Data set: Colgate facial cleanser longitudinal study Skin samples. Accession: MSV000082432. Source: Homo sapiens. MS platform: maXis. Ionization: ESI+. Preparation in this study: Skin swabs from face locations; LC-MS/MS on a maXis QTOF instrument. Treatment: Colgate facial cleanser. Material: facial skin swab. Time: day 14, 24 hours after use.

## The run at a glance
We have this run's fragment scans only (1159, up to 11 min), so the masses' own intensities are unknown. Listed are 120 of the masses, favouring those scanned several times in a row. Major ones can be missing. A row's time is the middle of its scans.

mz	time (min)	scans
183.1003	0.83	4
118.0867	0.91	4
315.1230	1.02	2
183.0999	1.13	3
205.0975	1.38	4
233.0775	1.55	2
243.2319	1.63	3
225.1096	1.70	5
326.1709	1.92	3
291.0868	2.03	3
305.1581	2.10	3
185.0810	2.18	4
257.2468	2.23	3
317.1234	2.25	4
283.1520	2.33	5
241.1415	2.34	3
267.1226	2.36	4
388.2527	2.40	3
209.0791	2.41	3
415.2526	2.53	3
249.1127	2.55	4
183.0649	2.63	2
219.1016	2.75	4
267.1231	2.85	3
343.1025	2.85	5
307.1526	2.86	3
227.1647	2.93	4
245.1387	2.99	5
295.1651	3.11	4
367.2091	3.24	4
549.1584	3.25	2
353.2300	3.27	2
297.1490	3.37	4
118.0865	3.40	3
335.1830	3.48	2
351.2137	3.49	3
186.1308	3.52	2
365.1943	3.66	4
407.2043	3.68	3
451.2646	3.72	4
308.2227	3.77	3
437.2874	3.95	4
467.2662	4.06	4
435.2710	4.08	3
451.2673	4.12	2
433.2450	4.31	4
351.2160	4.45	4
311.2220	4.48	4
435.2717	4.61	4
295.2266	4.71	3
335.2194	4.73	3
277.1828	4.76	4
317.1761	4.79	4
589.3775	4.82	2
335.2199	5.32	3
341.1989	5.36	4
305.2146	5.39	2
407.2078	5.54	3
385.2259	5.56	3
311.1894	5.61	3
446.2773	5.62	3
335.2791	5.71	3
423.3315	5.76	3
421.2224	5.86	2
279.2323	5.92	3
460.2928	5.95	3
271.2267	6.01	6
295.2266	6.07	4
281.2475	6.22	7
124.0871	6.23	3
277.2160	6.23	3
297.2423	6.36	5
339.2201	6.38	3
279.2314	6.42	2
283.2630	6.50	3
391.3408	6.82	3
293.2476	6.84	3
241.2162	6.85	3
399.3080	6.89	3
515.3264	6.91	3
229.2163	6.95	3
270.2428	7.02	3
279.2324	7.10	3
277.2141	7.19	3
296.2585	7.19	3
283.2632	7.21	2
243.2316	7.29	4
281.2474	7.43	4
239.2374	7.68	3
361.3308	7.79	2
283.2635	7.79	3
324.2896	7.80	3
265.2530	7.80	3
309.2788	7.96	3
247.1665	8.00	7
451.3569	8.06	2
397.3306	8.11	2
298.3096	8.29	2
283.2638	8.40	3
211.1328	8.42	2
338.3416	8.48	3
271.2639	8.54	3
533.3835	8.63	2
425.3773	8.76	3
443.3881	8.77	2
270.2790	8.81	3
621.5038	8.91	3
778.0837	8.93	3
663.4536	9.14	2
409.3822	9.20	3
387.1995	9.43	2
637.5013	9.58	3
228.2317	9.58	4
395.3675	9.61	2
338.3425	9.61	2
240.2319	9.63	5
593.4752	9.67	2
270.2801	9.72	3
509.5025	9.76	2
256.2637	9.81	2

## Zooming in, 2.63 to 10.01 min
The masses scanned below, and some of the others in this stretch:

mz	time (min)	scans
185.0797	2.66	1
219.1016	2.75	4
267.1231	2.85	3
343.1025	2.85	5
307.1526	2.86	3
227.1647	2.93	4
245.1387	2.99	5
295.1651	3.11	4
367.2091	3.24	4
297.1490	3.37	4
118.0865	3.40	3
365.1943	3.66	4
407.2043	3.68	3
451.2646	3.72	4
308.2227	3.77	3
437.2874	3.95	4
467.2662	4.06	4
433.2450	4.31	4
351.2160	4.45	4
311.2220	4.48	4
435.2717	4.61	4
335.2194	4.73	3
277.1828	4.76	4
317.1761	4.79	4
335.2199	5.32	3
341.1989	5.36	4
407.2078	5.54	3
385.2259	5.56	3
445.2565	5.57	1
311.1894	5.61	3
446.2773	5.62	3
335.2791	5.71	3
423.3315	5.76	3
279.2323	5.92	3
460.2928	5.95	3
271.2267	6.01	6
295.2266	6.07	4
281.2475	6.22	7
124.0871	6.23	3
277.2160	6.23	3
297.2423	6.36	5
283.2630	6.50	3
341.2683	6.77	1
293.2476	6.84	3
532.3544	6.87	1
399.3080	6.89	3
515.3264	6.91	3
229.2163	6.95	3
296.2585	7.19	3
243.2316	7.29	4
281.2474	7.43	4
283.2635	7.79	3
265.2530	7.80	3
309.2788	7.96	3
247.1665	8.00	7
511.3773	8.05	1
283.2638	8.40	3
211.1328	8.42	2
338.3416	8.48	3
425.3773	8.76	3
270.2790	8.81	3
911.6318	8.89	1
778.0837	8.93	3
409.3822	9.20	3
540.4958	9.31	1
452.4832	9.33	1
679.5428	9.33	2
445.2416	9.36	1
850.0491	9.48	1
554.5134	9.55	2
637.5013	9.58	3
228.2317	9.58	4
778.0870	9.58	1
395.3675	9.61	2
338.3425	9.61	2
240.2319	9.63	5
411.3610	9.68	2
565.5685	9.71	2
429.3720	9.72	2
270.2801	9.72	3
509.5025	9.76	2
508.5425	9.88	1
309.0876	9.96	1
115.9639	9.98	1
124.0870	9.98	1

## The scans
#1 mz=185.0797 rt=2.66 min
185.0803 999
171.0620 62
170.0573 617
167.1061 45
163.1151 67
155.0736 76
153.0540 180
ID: C9H13O4+; most likely C9H12O4 as [M+H]+. No structure assigned. Class: Phenols.
Peak formulas, by exact mass:
- 185.0803: C9H13O4+ precursor
- 153.0540: C8H9O3+ (CH4O lost)
Ranked candidates for C9H12O4 [M+H]+:
- 3,4,5-Trimethoxyphenol, COc1cc(O)cc(OC)c1OC 0.21
- 2,3,5-trimethoxyphenol, COc1cc(O)c(OC)c(OC)c1 0.05
- ubiquinol-0, COc1c(O)cc(C)c(O)c1OC 0.05
- 2,4,6-Trimethoxyphenol, COc1cc(OC)c(O)c(OC)c1 0.05
- something else 0.64

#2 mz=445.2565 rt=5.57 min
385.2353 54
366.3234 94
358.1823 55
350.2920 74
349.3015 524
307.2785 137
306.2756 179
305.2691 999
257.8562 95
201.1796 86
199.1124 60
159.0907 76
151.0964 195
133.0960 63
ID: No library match. No formula scored well. Small ions: 133.0960 C5H13N2O2+.

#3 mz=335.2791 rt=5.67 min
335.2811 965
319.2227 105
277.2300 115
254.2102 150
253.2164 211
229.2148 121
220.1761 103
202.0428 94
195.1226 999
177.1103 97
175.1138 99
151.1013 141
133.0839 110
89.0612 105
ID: C18H39O5+; most likely C18H38O5 as [M+H]+. No structure assigned. Class: Organooxygen compounds.
Peak formulas, by exact mass:
- 335.2811: C18H39O5+ precursor
- 253.2164: C16H29O2+
- 229.2148: C14H29O2+
- 195.1226: C8H19O5+
Ranked candidates for C18H38O5 [M+H]+:
- 2-[2-[2-(2-decoxyethoxy)ethoxy]ethoxy]ethanol, CCCCCCCCCCOCCOCCOCCOCCO 0.37
- 2-[2-[2-[2-(2-methylnonoxy)ethoxy]ethoxy]ethoxy]ethanol, CCCCCCCC(C)COCCOCCOCCOCCO 0.05
- 2-[2-[2-[2-(3-methylnonoxy)ethoxy]ethoxy]ethoxy]ethanol, CCCCCCC(C)CCOCCOCCOCCOCCO 0.05
- 2-[2-[2-(2-decan-5-yloxyethoxy)ethoxy]ethoxy]ethanol, CCCCCC(CCCC)OCCOCCOCCOCCO 0.04
- 2-[2-[2-(2-decan-3-yloxyethoxy)ethoxy]ethoxy]ethanol, CCCCCCCC(CC)OCCOCCOCCOCCO 0.03
- something else 0.46

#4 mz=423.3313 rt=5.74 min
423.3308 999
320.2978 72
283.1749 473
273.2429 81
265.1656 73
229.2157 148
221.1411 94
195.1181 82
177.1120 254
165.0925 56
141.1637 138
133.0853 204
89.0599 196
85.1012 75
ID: C22H47O7+; most likely C22H46O7 as [M+H]+. No structure assigned. Class: Organooxygen compounds.
Peak formulas, by exact mass:
- 423.3308: C22H47O7+ precursor
- 283.1749: C12H27O7+
- 273.2429: C16H33O3+
- 265.1656: C12H25O6+
- 229.2157: C14H29O2+
- 177.1120: C8H17O4+
- 141.1637: C10H21+
- 133.0853: C6H13O3+
- 89.0599: C4H9O2+
- 85.1012: C6H13+
Ranked candidates for C22H46O7 [M+H]+:
- CCCCCCCCCCOCCOCCOCCOCCOCCOCCO 0.47
- CC(C)CCCCCCCOCCOCCOCCOCCOCCOCCO 0.04
- CCCCCC(CCC)COCCOCCOCCOCCOCCOCCO 0.04
- something else 0.45

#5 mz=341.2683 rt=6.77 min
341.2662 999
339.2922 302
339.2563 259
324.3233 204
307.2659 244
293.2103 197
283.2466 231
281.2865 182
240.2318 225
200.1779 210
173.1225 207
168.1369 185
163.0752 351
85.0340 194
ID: The ion is C20H37O4+. This scan alone may not settle the call.

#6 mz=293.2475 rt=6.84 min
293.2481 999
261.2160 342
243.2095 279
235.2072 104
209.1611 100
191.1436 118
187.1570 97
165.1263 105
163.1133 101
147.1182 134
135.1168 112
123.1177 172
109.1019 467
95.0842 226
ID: The ion is C19H33O2+. Class: Fatty Acyls.
Peak formulas, by exact mass:
- 293.2481: C19H33O2+ precursor
- 243.2095: C18H27+
- 235.2072: C16H27O+ (C3H6O lost)
- 191.1436: C13H19O+
- 165.1263: C11H17O+
- 135.1168: C10H15+
- 123.1177: C9H15+
- 109.1019: C8H13+
- 95.0842: C7H11+

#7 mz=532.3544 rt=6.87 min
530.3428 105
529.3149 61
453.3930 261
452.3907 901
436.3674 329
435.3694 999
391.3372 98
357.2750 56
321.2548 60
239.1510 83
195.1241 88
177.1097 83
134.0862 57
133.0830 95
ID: C24H54NO9S+; most likely C24H50O9S as [M+NH4]+. No structure assigned.

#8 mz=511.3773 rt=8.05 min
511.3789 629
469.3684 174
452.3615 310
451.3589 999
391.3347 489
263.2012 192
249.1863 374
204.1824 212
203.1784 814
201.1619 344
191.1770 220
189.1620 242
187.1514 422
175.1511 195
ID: The ion is C33H51O4+.
Peak formulas, by exact mass:
- 511.3789: C33H51O4+ precursor
- 469.3684: C31H49O3+ (C2H2O lost)
- 451.3589: C31H47O2+ (C2H4O2 lost)
- 391.3347: C29H43+
- 263.2012: C17H27O2+
- 249.1863: C16H25O2+
- 203.1784: C15H23+
- 201.1619: C15H21+
- 189.1620: C14H21+

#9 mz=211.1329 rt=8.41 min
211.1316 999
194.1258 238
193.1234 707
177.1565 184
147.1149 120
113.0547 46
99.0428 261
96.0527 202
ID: The ion is C12H19O3+.
Peak formulas, by exact mass:
- 211.1316: C12H19O3+ precursor
- 193.1234: C12H17O2+ (H2O lost)
- 99.0428: C5H7O2+
Ranked candidates for C12H18O3 [M+H]+:
- CC(C)C(O)=C1C(=O)CC(C)(C)CC1=O 0.11
- something else 0.89

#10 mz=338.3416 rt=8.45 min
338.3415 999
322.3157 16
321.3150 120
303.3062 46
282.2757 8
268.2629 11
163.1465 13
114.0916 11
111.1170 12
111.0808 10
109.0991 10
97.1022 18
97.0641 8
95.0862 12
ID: The ion is C22H44NO+.
Peak formulas, by exact mass:
- 338.3415: C22H44NO+ precursor
- 321.3150: C22H41O+ (NH3 lost)
- 303.3062: C22H39+ (H2O + NH3 lost)
- 268.2629: C17H34NO+ (C5H10 lost)
- 163.1465: C12H19+
- 114.0916: C6H12NO+
- 111.1170: C8H15+
- 111.0808: C7H11O+
- 97.1022: C7H13+
- 97.0641: C6H9O+
- 95.0862: C7H11+

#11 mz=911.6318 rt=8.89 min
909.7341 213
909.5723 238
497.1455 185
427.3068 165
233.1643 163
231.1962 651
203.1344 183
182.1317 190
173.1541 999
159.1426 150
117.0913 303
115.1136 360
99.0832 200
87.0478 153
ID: Tentative composition C45H92NaO16+. Another ion of the same compound would help confirm this.

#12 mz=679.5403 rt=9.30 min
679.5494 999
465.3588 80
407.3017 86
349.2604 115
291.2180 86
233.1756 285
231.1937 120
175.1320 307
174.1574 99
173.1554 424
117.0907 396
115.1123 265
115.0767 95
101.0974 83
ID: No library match. No formula scored well. Small ions: 115.1123 C7H15O+.

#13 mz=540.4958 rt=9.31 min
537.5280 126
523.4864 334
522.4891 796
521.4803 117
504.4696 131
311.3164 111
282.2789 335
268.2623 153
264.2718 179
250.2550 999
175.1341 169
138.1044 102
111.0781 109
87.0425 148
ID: The ion is C33H66NO4+.

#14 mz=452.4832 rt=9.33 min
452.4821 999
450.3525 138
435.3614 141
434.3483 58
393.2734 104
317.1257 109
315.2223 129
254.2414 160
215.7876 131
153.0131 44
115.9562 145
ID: Tentative composition C30H62NO+. This scan alone may not settle the call.

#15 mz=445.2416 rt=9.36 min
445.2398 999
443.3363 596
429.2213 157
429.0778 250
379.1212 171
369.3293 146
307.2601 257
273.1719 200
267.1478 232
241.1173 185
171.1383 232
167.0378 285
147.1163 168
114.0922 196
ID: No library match. No formula scored well. Small ions: 147.1163 C11H15+, 114.0922 C6H12NO+.

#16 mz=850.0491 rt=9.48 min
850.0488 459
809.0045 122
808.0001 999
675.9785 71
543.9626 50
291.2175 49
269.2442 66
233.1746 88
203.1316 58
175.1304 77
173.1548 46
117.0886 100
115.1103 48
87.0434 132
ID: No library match. No formula scored well. Precursor loses C3H6 to 808.0001. Small ions: 87.0434 C4H7O2+.

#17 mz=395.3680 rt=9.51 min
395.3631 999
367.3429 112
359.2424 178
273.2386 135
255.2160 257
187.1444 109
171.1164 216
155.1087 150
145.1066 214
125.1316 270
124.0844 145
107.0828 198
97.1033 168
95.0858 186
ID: Tentative composition C29H47+. This scan alone may not settle the call. Some main peaks are unassigned, so the spectrum may be mixed.

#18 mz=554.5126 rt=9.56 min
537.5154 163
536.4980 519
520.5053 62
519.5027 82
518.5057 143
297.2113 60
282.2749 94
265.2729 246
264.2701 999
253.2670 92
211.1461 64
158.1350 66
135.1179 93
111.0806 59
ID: Probably Cer 34:1;O3, C34H67NO4, as [M+H]+.

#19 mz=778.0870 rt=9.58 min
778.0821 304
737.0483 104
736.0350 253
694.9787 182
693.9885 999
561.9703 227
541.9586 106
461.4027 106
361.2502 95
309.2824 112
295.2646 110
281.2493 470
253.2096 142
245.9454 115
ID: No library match. No formula scored well.

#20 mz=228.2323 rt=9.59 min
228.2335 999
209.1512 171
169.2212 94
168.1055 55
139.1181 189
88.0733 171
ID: Tentative composition C14H30NO+.

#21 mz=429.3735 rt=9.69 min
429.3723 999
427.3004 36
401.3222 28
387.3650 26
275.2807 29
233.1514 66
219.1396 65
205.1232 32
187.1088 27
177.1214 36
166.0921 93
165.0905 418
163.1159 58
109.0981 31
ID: Tentative composition C29H49O2+.
Peak formulas, by exact mass:
- 429.3723: C29H49O2+ precursor
- 233.1514: C15H21O2+
- 205.1232: C13H17O2+
- 165.0905: C10H13O2+

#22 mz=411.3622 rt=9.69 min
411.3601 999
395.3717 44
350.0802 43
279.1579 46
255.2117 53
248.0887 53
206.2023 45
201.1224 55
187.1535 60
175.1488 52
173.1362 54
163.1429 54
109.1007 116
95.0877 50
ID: Tentative composition C29H47O+.

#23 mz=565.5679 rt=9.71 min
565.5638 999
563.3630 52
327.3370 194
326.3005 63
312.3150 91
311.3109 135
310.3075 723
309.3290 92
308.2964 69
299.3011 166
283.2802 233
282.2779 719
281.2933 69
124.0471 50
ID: Tentative composition C36H73N2O2+.
Peak formulas, by exact mass:
- 565.5638: C36H73N2O2+ precursor
- 327.3370: C20H43N2O+
- 310.3075: C20H40NO+
- 308.2964: C20H38NO+
- 282.2779: C18H36NO+
- 281.2933: C18H37N2+
Ranked candidates for C36H72N2O2 [M+H]+:
- N-[2-(hexadecanoylamino)ethyl]octadecanamide, CCCCCCCCCCCCCCCCCC(=O)NCCNC(=O)CCCCCCCCCCCCCCC 0.29
- N-[4-(hexadecanoylamino)butyl]hexadecanamide, CCCCCCCCCCCCCCCC(=O)NCCCCNC(=O)CCCCCCCCCCCCCCC 0.07
- something else 0.64

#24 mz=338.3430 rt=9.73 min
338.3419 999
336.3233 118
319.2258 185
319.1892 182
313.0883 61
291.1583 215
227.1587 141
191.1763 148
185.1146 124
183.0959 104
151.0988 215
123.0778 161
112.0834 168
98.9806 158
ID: Tentative composition C22H44NO+. This scan alone may not settle the call.

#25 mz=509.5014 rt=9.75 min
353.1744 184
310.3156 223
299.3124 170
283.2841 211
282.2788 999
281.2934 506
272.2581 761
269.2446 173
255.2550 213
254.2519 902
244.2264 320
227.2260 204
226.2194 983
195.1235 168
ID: Tentative composition C32H65N2O2+. This scan alone may not settle the call.

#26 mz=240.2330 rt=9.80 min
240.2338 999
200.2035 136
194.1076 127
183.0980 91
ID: Tentative composition C15H30NO+. This scan alone may not settle the call.

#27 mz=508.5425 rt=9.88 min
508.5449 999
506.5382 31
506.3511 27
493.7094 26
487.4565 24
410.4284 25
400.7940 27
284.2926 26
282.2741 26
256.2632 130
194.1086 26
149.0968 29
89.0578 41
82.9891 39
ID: Tentative composition C34H70NO+. This scan alone may not settle the call.

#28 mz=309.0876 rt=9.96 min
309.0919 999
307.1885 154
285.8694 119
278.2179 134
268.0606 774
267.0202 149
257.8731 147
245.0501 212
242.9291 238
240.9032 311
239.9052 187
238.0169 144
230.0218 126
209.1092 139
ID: Tentative composition C17H14ClN4+. This scan alone may not settle the call. Some main peaks are unassigned, so the spectrum may be mixed.

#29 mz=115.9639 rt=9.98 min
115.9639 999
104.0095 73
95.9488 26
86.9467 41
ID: Likely inorganic or metal-containing ion. This scan alone may not settle the call.

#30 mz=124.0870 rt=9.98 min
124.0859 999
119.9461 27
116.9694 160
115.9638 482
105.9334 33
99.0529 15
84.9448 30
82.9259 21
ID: Likely inorganic or metal-containing ion.

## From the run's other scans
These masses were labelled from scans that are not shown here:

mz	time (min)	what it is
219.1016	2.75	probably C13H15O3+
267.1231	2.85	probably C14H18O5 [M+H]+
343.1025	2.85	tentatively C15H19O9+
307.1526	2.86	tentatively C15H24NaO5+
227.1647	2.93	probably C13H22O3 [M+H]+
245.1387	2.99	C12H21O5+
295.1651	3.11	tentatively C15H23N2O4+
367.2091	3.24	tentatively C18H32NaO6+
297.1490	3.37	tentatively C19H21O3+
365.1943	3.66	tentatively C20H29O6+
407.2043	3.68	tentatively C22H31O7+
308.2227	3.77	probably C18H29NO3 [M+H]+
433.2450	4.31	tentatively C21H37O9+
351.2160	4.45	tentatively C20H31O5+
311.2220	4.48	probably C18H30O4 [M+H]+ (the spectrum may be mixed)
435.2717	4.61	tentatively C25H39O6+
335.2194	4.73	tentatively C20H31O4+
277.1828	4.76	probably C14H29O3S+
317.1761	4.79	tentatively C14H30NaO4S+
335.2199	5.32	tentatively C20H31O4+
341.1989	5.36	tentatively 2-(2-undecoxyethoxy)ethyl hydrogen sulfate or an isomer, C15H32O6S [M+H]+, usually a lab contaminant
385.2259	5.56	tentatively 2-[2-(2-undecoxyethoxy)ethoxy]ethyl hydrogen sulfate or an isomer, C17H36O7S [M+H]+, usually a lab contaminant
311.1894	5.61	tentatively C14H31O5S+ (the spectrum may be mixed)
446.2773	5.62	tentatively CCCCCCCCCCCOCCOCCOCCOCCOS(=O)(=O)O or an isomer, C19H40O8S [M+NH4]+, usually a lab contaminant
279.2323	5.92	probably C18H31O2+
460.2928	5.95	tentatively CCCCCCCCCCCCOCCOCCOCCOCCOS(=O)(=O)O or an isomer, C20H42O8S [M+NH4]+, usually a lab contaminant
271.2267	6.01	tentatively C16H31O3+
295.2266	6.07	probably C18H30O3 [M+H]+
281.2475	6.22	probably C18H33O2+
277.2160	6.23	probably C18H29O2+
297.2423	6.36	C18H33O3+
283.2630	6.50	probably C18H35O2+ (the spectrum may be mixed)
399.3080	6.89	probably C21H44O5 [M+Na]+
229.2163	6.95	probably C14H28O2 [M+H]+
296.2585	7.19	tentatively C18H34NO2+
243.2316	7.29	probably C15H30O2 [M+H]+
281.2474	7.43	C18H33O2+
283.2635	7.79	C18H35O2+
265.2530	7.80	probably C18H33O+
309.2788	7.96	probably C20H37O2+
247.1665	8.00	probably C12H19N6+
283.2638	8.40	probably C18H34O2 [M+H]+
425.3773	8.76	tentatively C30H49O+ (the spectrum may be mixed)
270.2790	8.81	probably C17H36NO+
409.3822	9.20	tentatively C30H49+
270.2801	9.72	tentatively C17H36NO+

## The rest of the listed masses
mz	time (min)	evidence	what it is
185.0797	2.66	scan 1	probably C9H12O4 [M+H]+
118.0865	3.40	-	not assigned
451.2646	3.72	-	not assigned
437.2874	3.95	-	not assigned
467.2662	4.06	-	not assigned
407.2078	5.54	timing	probably [M+Na]+ of the molecule that gives 385.2259 (C17H36O7S), usually a lab contaminant
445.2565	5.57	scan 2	not assigned
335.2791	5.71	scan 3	probably C18H38O5 [M+H]+
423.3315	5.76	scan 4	probably C22H46O7 [M+H]+
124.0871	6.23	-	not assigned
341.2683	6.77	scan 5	probably C20H37O4+
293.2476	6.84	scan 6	C19H33O2+
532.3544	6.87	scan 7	probably C24H50O9S [M+NH4]+
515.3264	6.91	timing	probably [M+H]+ of the molecule that gives 532.3544 (C24H50O9S)
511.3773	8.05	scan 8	C33H51O4+
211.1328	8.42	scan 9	C12H19O3+
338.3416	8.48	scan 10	C22H44NO+
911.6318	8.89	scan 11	tentatively C45H92NaO16+
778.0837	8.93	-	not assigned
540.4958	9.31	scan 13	probably C33H66NO4+
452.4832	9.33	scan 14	tentatively C30H62NO+
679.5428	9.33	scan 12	not assigned
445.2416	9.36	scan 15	not assigned
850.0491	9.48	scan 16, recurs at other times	not assigned (perhaps background, or a peak's tail)
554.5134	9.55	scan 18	likely Cer 34:1;O3, C34H67NO4 [M+H]+
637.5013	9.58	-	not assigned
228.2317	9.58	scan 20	tentatively C14H30NO+
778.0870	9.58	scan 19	not assigned
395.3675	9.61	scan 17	tentatively C29H47+ (the spectrum may be mixed)
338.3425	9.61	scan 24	tentatively C22H44NO+
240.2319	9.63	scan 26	tentatively C15H30NO+
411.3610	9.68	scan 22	tentatively C29H47O+
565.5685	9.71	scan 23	tentatively C36H73N2O2+
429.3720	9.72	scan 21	tentatively C29H49O2+
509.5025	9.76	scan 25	tentatively C32H65N2O2+
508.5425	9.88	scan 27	tentatively C34H70NO+
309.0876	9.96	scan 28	tentatively C17H14ClN4+ (the spectrum may be mixed)
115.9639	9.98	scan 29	probably an inorganic or metal-containing ion
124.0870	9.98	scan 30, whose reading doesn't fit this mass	not assigned

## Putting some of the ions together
- At 5.56 min, 2 masses probably come from one molecule, tentatively 2-[2-(2-undecoxyethoxy)ethoxy]ethyl hydrogen sulfate or an isomer (C17H36O7S), usually a lab contaminant: 385.2259 [M+H]+ and 407.2078 [M+Na]+.
- At 6.87 min, 2 masses probably come from one molecule, C24H50O9S: 532.3544 [M+NH4]+ and 515.3264 [M+H]+.